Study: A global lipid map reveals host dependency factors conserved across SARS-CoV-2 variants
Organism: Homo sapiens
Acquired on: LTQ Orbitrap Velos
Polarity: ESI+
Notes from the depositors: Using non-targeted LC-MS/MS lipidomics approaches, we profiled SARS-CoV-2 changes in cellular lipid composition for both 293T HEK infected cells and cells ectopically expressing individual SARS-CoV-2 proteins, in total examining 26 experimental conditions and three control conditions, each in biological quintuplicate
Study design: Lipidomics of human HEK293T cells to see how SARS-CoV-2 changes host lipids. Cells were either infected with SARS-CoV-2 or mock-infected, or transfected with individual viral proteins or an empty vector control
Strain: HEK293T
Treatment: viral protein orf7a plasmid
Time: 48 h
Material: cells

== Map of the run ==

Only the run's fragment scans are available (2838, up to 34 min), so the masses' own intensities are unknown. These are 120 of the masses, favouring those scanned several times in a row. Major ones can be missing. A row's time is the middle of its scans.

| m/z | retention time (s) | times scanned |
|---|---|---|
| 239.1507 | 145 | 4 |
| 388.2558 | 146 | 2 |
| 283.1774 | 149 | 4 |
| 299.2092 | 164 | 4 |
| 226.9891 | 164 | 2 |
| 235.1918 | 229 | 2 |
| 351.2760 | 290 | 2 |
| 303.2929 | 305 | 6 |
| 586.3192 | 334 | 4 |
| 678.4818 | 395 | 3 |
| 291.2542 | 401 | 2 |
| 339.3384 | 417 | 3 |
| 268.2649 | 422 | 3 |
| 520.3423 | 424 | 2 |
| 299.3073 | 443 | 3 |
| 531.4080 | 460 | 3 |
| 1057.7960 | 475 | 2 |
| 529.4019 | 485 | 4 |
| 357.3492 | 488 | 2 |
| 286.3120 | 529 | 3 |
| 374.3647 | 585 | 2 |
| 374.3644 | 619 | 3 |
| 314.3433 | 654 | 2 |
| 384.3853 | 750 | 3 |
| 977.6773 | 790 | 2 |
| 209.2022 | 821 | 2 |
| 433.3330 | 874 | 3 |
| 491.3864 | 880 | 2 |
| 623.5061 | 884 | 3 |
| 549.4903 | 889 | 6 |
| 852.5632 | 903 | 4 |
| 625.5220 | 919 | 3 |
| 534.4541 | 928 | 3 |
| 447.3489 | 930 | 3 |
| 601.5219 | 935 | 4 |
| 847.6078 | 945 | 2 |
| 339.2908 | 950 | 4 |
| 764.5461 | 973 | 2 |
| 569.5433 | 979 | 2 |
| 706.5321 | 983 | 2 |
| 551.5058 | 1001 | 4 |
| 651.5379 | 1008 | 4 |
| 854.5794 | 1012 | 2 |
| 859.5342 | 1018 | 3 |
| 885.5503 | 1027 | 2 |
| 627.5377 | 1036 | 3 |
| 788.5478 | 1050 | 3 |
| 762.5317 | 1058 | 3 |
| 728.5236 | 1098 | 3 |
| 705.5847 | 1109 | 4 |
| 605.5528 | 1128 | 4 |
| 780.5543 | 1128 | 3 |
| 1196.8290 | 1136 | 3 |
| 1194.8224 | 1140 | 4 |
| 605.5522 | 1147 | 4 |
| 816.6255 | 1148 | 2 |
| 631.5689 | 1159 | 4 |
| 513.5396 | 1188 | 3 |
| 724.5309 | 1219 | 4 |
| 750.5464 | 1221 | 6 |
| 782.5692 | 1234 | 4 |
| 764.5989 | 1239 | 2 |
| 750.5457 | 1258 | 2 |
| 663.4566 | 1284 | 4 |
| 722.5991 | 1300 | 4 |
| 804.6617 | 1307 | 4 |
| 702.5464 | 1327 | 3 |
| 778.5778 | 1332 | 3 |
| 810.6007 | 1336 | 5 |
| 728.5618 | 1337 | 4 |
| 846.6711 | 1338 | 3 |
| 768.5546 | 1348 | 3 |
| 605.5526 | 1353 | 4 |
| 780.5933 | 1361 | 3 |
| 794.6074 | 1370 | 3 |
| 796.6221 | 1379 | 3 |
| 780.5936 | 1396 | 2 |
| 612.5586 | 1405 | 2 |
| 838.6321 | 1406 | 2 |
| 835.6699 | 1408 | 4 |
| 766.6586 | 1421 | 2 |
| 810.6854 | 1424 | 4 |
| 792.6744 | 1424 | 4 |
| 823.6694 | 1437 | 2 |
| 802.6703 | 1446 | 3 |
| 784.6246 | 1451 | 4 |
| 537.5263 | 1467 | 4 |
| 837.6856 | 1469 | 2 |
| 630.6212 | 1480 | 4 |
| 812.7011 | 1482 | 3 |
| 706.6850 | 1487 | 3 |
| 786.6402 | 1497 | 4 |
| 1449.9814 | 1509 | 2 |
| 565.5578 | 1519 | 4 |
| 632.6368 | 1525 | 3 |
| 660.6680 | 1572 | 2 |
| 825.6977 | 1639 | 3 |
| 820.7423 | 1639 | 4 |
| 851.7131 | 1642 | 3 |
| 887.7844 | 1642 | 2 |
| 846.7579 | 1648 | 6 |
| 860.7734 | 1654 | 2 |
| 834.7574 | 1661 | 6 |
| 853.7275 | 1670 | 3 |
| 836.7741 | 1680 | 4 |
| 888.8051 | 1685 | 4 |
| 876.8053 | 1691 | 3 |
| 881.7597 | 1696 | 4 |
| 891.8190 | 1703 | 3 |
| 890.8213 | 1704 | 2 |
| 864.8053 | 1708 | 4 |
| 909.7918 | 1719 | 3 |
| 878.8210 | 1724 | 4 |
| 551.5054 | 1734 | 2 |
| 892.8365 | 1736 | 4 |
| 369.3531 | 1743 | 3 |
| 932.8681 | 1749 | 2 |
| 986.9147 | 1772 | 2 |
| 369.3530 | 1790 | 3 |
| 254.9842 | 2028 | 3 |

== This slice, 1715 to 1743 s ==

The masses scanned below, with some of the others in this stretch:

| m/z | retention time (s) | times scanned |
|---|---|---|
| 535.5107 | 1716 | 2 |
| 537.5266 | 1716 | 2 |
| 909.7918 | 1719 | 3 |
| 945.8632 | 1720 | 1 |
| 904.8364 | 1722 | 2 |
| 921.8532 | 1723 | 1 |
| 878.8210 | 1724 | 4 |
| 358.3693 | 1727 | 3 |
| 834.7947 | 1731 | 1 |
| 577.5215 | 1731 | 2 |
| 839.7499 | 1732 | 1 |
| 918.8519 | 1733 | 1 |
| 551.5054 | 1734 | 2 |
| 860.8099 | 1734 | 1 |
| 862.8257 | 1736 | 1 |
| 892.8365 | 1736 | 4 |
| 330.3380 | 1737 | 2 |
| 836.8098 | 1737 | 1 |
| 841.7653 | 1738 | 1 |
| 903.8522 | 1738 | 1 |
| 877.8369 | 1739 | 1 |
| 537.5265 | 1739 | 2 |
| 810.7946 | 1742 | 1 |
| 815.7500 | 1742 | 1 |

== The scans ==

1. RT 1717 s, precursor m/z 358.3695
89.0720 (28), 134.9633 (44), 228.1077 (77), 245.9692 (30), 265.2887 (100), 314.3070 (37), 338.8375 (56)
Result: Ion formula C22H48NO2+; adduct and structure open.

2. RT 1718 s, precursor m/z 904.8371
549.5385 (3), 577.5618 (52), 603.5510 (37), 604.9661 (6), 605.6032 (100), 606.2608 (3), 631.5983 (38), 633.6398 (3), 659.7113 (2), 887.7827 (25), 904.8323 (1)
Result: Tentative composition C57H110NO6+.

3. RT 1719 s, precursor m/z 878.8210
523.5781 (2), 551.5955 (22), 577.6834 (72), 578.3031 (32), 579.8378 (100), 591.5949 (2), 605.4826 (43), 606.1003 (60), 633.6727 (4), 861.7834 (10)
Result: Tentative composition C55H108NO6+. Much of the strong signal is not assigned to this ion.

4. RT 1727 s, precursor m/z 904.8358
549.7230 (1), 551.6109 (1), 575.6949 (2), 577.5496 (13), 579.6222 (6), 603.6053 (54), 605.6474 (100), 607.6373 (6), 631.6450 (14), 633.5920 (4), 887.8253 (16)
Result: Tentative composition C57H110NO6+.

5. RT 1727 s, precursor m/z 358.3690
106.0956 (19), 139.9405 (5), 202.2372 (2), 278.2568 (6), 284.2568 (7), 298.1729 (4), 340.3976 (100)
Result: Tentative composition C22H48NO2+.

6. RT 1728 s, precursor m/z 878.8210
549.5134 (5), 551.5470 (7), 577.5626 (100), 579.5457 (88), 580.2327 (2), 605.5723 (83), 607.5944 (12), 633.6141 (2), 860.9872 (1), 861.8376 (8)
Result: Ion formula C55H108NO6+; adduct and structure open.

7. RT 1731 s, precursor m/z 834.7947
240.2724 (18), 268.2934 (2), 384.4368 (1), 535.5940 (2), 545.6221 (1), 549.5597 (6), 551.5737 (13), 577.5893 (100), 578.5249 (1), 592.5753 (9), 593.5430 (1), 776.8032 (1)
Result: Tentative composition C53H104NO5+. This scan alone may not settle the call.

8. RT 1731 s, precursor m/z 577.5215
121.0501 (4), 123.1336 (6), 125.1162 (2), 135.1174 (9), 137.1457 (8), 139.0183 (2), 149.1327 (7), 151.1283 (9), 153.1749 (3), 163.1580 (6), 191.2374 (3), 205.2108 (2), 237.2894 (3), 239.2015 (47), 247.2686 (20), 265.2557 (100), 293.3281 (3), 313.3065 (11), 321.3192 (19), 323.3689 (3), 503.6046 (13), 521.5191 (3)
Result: Tentative composition C37H69O4+. Much of the strong signal is not assigned to this ion.

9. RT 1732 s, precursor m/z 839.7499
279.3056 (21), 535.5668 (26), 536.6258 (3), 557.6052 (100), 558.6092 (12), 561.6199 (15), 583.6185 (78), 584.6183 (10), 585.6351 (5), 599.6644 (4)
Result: Tentative composition C53H100NaO5+. Another ion of the same compound would help confirm this. (p = 0.84).
Fragment ions: 279.3056 C20H39+; 557.6052 C40H77+

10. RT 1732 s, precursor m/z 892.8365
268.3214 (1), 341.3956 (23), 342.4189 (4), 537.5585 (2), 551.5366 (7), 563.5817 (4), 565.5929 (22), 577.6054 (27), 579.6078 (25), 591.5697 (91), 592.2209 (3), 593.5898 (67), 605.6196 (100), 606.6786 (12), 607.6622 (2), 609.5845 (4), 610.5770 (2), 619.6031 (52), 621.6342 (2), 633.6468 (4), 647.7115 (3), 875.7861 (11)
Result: Tentative composition C56H110NO6+.

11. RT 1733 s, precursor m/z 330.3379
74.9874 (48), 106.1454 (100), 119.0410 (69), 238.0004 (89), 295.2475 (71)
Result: Ion formula C20H44NO2+; adduct and structure open. Much of the strong signal is not assigned to this ion.

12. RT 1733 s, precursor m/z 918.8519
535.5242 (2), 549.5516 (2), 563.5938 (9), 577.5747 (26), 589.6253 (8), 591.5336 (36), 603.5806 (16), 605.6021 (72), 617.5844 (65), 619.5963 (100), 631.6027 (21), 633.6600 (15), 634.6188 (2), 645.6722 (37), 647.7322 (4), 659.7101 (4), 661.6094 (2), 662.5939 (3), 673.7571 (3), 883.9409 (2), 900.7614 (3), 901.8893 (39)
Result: Tentative composition C58H112NO6+.

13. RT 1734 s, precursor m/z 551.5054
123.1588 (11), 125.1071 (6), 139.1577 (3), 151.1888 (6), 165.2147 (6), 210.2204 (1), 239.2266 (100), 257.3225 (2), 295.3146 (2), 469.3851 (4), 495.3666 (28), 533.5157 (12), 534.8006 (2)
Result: Ion formula C35H67O4+; adduct and structure open. This scan alone may not settle the call.

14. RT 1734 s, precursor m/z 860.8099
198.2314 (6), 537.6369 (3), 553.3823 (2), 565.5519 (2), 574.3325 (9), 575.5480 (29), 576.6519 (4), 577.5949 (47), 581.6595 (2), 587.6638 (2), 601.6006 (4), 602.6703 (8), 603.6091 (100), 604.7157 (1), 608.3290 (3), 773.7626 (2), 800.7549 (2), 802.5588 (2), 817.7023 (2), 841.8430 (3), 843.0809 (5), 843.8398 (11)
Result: Tentative composition C55H106NO5+. (p = 0.79).
Fragment ions: 577.5949 C39H77O2+; 603.6091 C41H79O2+

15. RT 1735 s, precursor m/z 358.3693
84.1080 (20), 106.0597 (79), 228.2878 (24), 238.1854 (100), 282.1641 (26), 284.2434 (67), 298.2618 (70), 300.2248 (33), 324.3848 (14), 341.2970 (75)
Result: Tentative composition C22H48NO2+.

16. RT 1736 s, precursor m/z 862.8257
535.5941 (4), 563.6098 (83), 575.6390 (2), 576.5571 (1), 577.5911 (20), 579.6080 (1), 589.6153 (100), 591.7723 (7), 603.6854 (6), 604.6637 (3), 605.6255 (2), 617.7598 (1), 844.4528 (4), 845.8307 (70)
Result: Tentative composition C55H108NO5+. This scan alone may not settle the call.

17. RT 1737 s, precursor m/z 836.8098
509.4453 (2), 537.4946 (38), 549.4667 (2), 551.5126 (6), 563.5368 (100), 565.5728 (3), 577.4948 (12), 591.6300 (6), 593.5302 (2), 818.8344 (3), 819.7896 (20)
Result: Ion formula C53H106NO5+; adduct and structure open.

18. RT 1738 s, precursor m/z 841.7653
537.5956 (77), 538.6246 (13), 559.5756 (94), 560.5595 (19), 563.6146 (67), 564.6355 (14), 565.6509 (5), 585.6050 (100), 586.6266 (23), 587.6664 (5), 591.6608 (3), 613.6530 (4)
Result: Ion formula C53H102NaO5+; adduct and structure open. Another ion of the same compound would help confirm this.

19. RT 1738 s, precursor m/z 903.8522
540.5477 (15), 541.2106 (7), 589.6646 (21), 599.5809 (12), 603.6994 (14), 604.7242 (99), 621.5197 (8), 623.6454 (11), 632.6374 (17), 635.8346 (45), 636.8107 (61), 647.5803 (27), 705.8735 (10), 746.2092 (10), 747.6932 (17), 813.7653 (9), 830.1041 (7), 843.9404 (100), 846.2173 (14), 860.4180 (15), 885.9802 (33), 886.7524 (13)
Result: Tentative composition C57H111N2O5+. Another ion of the same compound would help confirm this.

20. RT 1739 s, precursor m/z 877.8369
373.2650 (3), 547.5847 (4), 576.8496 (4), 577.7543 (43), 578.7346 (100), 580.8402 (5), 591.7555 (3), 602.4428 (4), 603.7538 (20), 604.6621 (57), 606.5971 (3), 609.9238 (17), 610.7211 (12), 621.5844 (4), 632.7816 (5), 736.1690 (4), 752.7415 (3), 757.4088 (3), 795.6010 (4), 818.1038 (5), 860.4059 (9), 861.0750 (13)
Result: Tentative composition C55H109N2O5+. This scan alone may not settle the call.

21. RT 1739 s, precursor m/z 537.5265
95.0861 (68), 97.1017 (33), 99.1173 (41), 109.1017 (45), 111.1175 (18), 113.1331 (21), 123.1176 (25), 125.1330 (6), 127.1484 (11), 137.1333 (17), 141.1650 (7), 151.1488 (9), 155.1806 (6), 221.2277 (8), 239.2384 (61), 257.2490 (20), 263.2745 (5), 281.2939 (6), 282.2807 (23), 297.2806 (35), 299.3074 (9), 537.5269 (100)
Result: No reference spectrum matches. Candidate ion formulas, none certain: C35H69O3+ 0.86. If right, neutral C35H68O3, [M+H]+. Under C35H69O3+: assigned ions: 297.2806 C19H37O2+, 263.2745 C19H35+, 257.2490 C16H33O2+, 239.2384 C16H31O+, 221.2277 C16H29+, 155.1806 C11H23+, 151.1488 C11H19+, 141.1650 C10H21+, 137.1333 C10H17+, 127.1484 C9H19+, 125.1330 C9H17+, 123.1176 C9H15+, 113.1331 C8H17+, 111.1175 C8H15+, 109.1017 C8H13+, 99.1173 C7H15+, 97.1017 C7H13+, 95.0861 C7H11+.

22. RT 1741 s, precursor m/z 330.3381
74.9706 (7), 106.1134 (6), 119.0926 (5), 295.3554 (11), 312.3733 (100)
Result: Ion formula C20H44NO2+; adduct and structure open. Much of the strong signal is not assigned to this ion.

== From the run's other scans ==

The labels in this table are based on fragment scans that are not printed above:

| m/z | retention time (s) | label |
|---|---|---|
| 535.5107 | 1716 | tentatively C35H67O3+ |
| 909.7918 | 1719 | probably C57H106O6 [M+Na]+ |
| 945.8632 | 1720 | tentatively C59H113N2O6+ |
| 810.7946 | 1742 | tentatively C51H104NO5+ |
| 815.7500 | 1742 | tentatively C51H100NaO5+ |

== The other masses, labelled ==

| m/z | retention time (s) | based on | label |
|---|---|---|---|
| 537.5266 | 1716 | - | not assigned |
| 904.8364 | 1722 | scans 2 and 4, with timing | probably [M+NH4]+ of the molecule that gives 909.7918 (C57H106O6) |
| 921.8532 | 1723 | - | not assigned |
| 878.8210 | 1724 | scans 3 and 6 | tentatively C55H108NO6+ (the spectrum may be mixed) |
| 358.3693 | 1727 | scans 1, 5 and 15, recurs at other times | probably C22H48NO2+ (perhaps background, or a peak's tail) |
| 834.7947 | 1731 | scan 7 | tentatively C53H104NO5+ |
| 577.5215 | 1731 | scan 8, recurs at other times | tentatively C37H69O4+ (the spectrum may be mixed) (perhaps background, or a peak's tail) |
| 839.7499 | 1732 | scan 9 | tentatively C53H100NaO5+ |
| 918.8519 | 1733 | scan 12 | tentatively C58H112NO6+ |
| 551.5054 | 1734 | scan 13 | probably C35H67O4+ |
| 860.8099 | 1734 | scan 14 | tentatively C55H106NO5+ |
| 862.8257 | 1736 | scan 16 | tentatively C55H108NO5+ |
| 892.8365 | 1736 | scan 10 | tentatively C56H110NO6+ |
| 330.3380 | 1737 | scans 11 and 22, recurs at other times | probably C20H44NO2+ (the spectrum may be mixed) (perhaps background, or a peak's tail) |
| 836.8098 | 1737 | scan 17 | probably C53H106NO5+ |
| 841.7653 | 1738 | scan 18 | probably C53H102NaO5+ |
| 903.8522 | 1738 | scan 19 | tentatively C57H111N2O5+ |
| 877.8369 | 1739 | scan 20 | tentatively C55H109N2O5+ |
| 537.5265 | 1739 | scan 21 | not assigned |

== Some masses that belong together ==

- At 1719 s, 2 masses probably come from one molecule, C57H106O6: 909.7918 [M+Na]+ and 904.8364 [M+NH4]+.